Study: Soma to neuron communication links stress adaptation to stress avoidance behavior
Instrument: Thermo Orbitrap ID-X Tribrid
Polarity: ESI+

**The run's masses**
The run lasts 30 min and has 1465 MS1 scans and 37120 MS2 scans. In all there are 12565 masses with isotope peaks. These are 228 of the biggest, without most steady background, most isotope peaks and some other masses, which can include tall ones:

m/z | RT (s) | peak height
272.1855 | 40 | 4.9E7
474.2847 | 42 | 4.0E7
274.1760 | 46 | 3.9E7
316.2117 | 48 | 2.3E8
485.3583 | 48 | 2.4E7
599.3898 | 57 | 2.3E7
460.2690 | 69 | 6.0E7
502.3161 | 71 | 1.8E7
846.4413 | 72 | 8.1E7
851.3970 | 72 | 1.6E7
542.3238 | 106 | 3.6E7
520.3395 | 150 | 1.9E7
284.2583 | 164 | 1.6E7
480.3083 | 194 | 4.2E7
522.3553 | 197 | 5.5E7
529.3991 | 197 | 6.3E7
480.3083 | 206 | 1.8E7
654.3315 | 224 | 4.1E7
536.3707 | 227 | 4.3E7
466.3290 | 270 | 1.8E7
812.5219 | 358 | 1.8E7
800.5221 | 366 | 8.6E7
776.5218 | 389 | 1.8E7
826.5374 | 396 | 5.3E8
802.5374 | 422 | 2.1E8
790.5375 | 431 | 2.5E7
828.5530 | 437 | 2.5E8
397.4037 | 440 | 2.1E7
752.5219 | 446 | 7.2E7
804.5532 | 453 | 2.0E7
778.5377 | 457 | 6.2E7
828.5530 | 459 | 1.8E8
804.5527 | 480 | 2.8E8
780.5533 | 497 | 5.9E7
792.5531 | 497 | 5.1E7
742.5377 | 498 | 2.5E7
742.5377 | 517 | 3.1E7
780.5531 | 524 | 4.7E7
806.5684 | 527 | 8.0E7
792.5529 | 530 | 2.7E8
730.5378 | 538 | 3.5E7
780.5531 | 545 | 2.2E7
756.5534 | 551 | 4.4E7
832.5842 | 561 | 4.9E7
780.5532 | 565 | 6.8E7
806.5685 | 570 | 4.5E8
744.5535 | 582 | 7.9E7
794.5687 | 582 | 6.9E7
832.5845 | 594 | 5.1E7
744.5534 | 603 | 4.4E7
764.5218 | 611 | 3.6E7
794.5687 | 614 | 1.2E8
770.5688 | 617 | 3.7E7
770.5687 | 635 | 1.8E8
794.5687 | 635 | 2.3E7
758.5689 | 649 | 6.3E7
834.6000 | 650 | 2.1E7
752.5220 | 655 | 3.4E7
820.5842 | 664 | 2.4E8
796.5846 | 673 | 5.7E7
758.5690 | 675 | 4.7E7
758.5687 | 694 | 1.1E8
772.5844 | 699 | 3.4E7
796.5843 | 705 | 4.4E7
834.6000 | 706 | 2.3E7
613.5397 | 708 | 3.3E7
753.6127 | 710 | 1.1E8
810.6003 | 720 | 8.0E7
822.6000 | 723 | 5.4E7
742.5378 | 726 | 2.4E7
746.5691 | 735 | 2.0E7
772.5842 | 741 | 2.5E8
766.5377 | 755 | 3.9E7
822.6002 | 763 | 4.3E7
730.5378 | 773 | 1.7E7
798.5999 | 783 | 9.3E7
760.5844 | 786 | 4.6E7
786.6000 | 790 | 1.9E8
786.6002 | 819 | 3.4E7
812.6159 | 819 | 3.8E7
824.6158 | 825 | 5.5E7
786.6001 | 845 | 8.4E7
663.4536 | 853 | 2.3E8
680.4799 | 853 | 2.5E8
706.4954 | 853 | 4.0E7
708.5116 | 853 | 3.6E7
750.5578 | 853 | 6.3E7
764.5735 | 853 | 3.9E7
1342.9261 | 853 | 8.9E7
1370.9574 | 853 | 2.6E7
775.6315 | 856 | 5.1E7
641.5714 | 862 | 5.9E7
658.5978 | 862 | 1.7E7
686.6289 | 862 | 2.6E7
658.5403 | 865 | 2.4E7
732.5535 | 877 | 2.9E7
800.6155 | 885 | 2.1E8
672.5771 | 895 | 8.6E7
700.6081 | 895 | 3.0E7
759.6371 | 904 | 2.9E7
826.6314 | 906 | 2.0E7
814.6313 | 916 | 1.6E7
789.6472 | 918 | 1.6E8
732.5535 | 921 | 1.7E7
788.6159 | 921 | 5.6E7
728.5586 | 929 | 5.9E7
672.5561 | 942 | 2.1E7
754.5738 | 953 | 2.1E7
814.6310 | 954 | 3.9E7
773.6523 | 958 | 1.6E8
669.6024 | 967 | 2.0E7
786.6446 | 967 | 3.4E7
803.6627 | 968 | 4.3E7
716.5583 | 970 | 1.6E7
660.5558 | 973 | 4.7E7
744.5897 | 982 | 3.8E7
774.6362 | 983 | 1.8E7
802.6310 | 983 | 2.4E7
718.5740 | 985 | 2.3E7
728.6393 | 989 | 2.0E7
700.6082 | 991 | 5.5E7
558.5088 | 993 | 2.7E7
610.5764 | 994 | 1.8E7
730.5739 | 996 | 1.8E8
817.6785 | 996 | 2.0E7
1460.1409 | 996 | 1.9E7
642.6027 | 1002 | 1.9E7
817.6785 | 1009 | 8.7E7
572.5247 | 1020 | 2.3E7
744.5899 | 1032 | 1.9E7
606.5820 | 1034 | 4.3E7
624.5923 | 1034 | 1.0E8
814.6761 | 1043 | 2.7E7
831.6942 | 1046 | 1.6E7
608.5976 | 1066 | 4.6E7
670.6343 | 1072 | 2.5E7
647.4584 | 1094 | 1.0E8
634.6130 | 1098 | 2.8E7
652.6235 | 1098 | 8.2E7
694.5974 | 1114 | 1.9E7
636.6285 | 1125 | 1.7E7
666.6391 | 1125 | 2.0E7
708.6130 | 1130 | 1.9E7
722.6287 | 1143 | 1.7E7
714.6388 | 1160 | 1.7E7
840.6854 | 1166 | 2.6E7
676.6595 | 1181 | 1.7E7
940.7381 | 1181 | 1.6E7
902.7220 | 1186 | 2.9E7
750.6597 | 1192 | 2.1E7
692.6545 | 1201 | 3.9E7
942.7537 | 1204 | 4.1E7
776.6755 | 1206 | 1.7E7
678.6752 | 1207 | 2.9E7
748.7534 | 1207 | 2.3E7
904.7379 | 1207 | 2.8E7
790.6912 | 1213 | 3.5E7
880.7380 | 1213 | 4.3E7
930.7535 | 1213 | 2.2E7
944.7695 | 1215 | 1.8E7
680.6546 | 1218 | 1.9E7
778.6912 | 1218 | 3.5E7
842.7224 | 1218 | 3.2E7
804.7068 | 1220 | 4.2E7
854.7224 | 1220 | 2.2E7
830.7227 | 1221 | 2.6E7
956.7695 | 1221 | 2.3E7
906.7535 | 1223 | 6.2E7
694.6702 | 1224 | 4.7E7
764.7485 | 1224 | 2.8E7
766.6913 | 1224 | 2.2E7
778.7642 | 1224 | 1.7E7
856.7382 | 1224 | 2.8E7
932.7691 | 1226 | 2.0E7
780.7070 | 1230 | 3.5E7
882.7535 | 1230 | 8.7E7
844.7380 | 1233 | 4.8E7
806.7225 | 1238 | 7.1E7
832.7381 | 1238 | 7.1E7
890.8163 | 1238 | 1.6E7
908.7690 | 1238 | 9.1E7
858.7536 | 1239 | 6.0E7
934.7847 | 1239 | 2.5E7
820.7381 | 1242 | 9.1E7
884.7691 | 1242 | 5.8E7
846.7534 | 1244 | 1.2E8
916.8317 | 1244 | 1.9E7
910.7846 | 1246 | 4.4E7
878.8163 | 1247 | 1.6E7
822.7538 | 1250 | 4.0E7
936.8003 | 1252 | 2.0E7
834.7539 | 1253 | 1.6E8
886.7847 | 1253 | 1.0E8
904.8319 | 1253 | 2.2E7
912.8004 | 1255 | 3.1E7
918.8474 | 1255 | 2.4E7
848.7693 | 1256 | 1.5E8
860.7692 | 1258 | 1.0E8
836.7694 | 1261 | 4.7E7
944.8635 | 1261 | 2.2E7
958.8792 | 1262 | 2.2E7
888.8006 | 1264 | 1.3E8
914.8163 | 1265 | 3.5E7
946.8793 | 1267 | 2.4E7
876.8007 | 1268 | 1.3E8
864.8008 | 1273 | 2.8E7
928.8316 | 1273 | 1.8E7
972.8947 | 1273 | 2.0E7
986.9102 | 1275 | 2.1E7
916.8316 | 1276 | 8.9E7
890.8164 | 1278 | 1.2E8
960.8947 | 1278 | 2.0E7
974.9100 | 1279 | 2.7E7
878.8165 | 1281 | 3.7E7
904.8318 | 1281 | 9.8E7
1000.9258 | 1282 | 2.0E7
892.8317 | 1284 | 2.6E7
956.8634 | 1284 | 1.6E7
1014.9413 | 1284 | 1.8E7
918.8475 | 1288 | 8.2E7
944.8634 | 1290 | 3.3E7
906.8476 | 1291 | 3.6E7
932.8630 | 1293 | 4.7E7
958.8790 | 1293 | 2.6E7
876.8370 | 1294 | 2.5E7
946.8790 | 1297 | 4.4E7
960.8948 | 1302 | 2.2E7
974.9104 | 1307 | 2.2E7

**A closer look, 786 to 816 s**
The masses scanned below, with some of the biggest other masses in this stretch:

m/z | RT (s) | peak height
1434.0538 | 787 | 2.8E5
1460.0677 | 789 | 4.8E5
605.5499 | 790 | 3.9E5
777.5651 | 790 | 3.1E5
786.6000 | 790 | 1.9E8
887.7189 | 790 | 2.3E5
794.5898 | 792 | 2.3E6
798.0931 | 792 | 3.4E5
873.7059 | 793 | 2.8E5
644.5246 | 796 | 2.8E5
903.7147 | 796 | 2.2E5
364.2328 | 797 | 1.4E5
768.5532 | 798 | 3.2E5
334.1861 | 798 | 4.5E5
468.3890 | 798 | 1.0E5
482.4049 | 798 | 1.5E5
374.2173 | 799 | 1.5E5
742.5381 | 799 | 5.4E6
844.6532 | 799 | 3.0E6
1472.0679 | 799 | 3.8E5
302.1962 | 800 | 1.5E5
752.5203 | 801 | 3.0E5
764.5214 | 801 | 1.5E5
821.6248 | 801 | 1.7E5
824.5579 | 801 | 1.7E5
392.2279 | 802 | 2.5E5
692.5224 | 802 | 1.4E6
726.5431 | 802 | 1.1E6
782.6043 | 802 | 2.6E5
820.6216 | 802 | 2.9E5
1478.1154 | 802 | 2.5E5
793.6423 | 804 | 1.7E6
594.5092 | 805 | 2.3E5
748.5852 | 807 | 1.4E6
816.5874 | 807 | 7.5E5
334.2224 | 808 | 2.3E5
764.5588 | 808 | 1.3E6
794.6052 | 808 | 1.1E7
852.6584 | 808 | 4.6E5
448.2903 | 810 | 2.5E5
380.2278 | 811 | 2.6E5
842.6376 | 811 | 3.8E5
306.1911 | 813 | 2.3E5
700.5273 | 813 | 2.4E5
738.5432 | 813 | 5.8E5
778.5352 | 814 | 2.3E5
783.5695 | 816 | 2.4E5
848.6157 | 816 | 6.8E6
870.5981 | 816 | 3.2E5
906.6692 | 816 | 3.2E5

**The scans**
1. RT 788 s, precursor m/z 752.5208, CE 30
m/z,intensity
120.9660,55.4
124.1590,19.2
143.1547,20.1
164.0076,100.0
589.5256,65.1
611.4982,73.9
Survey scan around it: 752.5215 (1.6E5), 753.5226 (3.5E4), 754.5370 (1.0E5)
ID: C40H76NNaO8P+; most likely C40H76NO8P as [M+Na]+. No structure assigned. (p = 0.94). Class: Glycerophospholipids.
Peak assignments: m/z 164.0076 C2H8NNaO4P+ | m/z 611.4982 C38H68NaO4+

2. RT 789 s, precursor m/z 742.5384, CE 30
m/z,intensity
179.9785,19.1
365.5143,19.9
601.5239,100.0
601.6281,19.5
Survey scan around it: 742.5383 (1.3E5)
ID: Ion formula probably C41H77NO8P+.

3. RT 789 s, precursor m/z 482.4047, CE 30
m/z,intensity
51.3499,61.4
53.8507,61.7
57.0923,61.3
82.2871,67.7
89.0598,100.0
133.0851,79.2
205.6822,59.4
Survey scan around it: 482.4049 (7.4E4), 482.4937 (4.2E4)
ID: C25H56NO7+; most likely C25H52O7 as [M+NH4]+. No structure assigned. Much of the strong signal is not assigned to this ion.

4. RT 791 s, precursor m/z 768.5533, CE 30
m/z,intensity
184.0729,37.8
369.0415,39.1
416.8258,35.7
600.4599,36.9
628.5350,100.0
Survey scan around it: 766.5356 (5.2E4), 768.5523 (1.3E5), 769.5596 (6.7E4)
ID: Ion formula probably C43H79NO8P+.

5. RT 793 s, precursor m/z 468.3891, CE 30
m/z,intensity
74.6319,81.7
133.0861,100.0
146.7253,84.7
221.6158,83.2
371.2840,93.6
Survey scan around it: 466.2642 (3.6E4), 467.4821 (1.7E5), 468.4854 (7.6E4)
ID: Ion formula probably C24H54NO7+. A better scan would help confirm this. Much of the strong signal is not assigned to this ion.

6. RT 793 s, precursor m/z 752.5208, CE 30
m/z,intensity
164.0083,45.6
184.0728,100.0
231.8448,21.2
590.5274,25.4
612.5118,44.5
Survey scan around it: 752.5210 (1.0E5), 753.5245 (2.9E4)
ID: Ion formula C40H76NNaO8P+; adduct and structure open. (p = 0.94). Class: Glycerophospholipids. This ion alone may not settle the call.
Peak assignments: m/z 164.0083 C2H8NNaO4P+ | m/z 612.5118 C36H71NO4P+

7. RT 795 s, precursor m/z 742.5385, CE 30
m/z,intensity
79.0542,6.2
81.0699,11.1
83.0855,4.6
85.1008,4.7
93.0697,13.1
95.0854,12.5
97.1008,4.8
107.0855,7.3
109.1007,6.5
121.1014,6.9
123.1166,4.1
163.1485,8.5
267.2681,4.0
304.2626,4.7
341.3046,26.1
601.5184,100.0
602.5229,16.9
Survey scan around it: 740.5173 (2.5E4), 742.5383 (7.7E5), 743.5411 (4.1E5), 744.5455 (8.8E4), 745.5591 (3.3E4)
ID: phosphatidylethanolamine; PE 36:3; C41H76NO8P; [M+H]+. Only the total of carbons and double bonds is known.
Peak assignments: m/z 79.0542 C6H7+ | m/z 81.0699 C6H9+ | m/z 83.0855 C6H11+ | m/z 85.1008 C6H13+ | m/z 93.0697 C7H9+ | m/z 95.0854 C7H11+ | m/z 97.1008 C7H13+ | m/z 107.0855 C8H11+ | m/z 109.1007 C8H13+ | m/z 121.1014 C9H13+ | m/z 123.1166 C9H15+ | m/z 163.1485 C12H19+ | m/z 267.2681 C18H35O+ | m/z 304.2626 C20H34NO+ | m/z 341.3046 C21H41O3+ | m/z 601.5184 C39H69O4+

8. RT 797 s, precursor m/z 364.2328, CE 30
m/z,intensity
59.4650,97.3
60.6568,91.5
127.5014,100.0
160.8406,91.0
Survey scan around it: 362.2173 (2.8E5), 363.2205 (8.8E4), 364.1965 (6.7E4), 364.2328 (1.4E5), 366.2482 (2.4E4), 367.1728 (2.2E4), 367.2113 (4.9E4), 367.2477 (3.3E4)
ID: Ion formula probably C17H34NO7+. This ion alone may not settle the call. Much of the strong signal is not assigned to this ion.

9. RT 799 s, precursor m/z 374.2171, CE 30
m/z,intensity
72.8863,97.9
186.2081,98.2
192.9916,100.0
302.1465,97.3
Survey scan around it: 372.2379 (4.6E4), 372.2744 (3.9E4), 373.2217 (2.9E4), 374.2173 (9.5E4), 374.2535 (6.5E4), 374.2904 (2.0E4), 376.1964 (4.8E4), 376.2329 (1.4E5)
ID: Ion formula probably C18H32NO7+. A better scan would help confirm this. Much of the strong signal is not assigned to this ion.

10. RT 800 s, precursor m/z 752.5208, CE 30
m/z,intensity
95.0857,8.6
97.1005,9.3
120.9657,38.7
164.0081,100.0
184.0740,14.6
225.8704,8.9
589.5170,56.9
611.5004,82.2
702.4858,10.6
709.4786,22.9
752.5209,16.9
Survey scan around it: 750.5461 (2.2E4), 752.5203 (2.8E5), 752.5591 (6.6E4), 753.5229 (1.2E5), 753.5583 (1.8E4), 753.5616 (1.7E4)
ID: Ion formula C40H76NNaO8P+; adduct and structure open. (p = 0.97). Class: Glycerophospholipids.
Peak assignments: m/z 95.0857 C7H11+ | m/z 97.1005 C7H13+ | m/z 164.0081 C2H8NNaO4P+ | m/z 752.5209 C40H76NNaO8P+ (precursor)

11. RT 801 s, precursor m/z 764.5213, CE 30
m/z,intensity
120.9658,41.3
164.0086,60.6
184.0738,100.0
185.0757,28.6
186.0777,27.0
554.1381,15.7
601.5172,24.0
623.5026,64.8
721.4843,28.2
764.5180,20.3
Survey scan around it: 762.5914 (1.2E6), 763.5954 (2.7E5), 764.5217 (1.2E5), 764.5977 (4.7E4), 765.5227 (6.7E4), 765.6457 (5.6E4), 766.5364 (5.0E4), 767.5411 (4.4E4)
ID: Appears at about the same time as scan 7, and together they fit one molecule, C41H76NO8P, as [M+H]+ there and [M+Na]+ here. So this ion is probably C41H76NNaO8P+.
Peak assignments: m/z 164.0086 C2H8NNaO4P+ | m/z 601.5172 C39H69O4+ | m/z 623.5026 C37H70NO4P+• | m/z 764.5180 C41H76NNaO8P+ (precursor)

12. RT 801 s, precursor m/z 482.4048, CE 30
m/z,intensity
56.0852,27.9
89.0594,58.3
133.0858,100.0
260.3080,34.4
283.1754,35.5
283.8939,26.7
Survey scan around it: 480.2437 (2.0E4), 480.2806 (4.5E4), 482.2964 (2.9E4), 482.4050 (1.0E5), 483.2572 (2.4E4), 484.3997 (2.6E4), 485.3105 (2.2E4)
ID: C25H56NO7+; most likely C25H52O7 as [M+NH4]+. No structure assigned. A better scan would help confirm this. (p = 0.87).
Peak assignments: m/z 283.1754 C12H27O7+
Possible structures for C25H52O7 [M+NH4]+ (probability): CCCCCCCCCCCCCOCCOCCOCCOCCOCCOCCO, p=25% | CCCCCCCCCCCC(C)OCCOCCOCCOCCOCCOCCO (in silico), p=5% | other, p=70%

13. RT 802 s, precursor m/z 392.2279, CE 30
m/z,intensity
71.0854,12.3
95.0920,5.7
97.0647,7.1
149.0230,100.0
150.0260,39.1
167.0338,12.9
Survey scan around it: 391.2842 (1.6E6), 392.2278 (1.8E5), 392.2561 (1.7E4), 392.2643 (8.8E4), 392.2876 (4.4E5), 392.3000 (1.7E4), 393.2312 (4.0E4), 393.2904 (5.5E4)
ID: Ion formula probably C18H34NO8+. This ion alone may not settle the call. (p = 0.68) The spectrum may be mixed.
Peak assignments: m/z 71.0854 C5H11+ | m/z 97.0647 C6H9O+ | m/z 149.0230 C8H5O3+ | m/z 167.0338 C8H7O4+

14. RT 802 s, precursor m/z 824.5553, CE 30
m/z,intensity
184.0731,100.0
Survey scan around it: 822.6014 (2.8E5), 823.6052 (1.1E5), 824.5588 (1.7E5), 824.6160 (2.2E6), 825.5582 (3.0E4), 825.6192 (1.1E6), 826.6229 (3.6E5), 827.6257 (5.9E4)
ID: A weak lead: PC 36:2, C44H84NO8P, [M+K]+. This ion alone may not settle the call. (p = 0.67) The spectrum may be mixed.

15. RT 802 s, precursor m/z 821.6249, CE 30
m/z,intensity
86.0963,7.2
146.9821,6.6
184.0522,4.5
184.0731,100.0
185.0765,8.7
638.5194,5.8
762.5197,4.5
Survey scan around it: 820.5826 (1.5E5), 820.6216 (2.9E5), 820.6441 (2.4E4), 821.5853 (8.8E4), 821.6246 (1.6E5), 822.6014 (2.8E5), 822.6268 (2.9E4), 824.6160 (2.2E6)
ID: Probably PC O-40:6, C48H86NO7P, as [M+H]+. What was isolated is the M+1 isotope of that ion. (p = 0.86)

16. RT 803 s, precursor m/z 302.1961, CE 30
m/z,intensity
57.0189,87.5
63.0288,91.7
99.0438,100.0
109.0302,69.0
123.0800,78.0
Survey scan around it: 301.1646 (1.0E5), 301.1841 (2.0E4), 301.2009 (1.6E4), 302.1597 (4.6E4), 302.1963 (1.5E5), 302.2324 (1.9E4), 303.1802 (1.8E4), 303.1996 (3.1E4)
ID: Ion formula probably C15H28NO5+. Much of the strong signal is not assigned to this ion.

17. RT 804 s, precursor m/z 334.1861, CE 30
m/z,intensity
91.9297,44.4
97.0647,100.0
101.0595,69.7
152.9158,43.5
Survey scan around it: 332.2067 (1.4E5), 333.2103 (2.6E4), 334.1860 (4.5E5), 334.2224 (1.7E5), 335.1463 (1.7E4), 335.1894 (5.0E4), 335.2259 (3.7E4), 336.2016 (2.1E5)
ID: Ion formula C15H28NO7+; adduct and structure open. A better scan would help confirm this. (p = 0.96).
Peak assignments: m/z 97.0647 C6H9O+ | m/z 101.0595 C5H9O2+

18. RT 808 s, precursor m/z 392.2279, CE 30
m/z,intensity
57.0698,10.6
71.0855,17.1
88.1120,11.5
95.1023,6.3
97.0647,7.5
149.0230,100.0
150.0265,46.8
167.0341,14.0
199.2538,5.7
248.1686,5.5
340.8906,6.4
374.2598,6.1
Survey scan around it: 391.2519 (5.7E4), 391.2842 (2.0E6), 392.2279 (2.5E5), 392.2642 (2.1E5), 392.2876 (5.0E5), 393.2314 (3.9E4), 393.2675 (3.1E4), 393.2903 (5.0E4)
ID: Ion formula probably C18H34NO8+. This ion alone may not settle the call. (p = 0.69) The spectrum may be mixed.
Peak assignments: m/z 57.0698 C4H9+ | m/z 71.0855 C5H11+ | m/z 88.1120 C5H14N+ | m/z 97.0647 C6H9O+ | m/z 149.0230 C8H5O3+ | m/z 167.0341 C8H7O4+

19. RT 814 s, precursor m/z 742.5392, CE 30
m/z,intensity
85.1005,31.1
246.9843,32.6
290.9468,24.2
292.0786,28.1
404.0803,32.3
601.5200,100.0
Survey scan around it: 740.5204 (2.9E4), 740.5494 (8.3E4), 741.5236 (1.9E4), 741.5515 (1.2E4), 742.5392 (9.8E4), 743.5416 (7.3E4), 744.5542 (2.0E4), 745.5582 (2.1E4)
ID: Fragments are those of a phosphatidylethanolamine. Mass fits PE 36:3, C41H76NO8P, as [M+H]+. Sum composition; the individual chains are not resolved.
Peak assignments: m/z 85.1005 C6H13+

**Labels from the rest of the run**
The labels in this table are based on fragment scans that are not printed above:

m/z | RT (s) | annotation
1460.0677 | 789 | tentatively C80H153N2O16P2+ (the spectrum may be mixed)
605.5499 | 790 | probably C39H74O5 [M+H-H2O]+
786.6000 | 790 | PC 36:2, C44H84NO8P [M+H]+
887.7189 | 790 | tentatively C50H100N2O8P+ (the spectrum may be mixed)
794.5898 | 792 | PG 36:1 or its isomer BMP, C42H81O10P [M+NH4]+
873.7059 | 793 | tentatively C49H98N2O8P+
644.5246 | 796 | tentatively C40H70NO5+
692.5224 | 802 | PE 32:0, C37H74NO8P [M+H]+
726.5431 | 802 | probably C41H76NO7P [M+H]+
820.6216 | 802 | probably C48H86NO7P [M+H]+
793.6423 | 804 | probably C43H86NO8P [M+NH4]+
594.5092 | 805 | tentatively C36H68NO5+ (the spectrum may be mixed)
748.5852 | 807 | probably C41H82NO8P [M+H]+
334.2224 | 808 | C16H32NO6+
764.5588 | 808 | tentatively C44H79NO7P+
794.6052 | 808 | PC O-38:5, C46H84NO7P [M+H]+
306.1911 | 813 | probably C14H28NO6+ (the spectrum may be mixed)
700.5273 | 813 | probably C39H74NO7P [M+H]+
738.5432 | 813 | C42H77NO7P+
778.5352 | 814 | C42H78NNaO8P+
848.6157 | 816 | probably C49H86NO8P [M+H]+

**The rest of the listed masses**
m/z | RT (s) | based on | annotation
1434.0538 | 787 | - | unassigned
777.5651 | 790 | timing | probably [M+H]+ of the molecule that gives 794.5898 (PG 36:1 or its isomer BMP)
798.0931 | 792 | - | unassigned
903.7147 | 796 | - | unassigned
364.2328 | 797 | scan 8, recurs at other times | tentatively C17H34NO7+ (the spectrum may be mixed) (perhaps background, or a peak's tail)
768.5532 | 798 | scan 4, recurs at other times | tentatively C43H79NO8P+ (perhaps background, or a peak's tail)
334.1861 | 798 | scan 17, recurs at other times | probably C15H28NO7+ (perhaps background, or a peak's tail)
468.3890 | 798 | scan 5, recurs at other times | tentatively C24H54NO7+ (the spectrum may be mixed) (perhaps background, or a peak's tail)
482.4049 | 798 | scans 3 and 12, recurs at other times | probably C25H52O7 [M+NH4]+ (the spectrum may be mixed) (perhaps background, or a peak's tail)
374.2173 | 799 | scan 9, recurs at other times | tentatively C18H32NO7+ (the spectrum may be mixed) (perhaps background, or a peak's tail)
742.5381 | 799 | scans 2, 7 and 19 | PE 36:3, C41H76NO8P [M+H]+
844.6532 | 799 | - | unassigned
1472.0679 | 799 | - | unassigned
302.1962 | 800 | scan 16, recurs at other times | tentatively C15H28NO5+ (the spectrum may be mixed) (perhaps background, or a peak's tail)
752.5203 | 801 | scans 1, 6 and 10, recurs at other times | probably C40H76NO8P [M+Na]+ (perhaps background, or a peak's tail)
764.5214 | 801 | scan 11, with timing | probably [M+Na]+ of the molecule that gives 742.5381 (PE 36:3)
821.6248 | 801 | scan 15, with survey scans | probably an isotope peak of 820.6216
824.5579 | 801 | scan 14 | tentatively PC 36:2, C44H84NO8P [M+K]+ (the spectrum may be mixed)
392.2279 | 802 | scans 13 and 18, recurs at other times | tentatively C18H34NO8+ (the spectrum may be mixed) (perhaps background, or a peak's tail)
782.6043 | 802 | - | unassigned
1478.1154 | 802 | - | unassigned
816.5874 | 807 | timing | probably [M+Na]+ of the molecule that gives 794.6052 (PC O-38:5)
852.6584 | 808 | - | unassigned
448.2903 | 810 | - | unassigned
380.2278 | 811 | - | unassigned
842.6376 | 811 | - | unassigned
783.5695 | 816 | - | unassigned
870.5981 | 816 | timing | probably [M+Na]+ of the molecule that gives 848.6157 (C49H86NO8P)
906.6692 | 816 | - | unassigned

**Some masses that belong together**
- At 792 s, 2 masses probably come from one molecule, PG 36:1 or its isomer BMP (C42H81O10P): 794.5898 [M+NH4]+ and 777.5651 [M+H]+.
- At 799 s, 2 masses probably come from one molecule, PE 36:3 (C41H76NO8P): 742.5381 [M+H]+ and 764.5214 [M+Na]+.
- At 808 s, 2 masses probably come from one molecule, PC O-38:5 (C46H84NO7P): 794.6052 [M+H]+ and 816.5874 [M+Na]+.
- At 816 s, 2 masses probably come from one molecule, C49H86NO8P: 848.6157 [M+H]+ and 870.5981 [M+Na]+.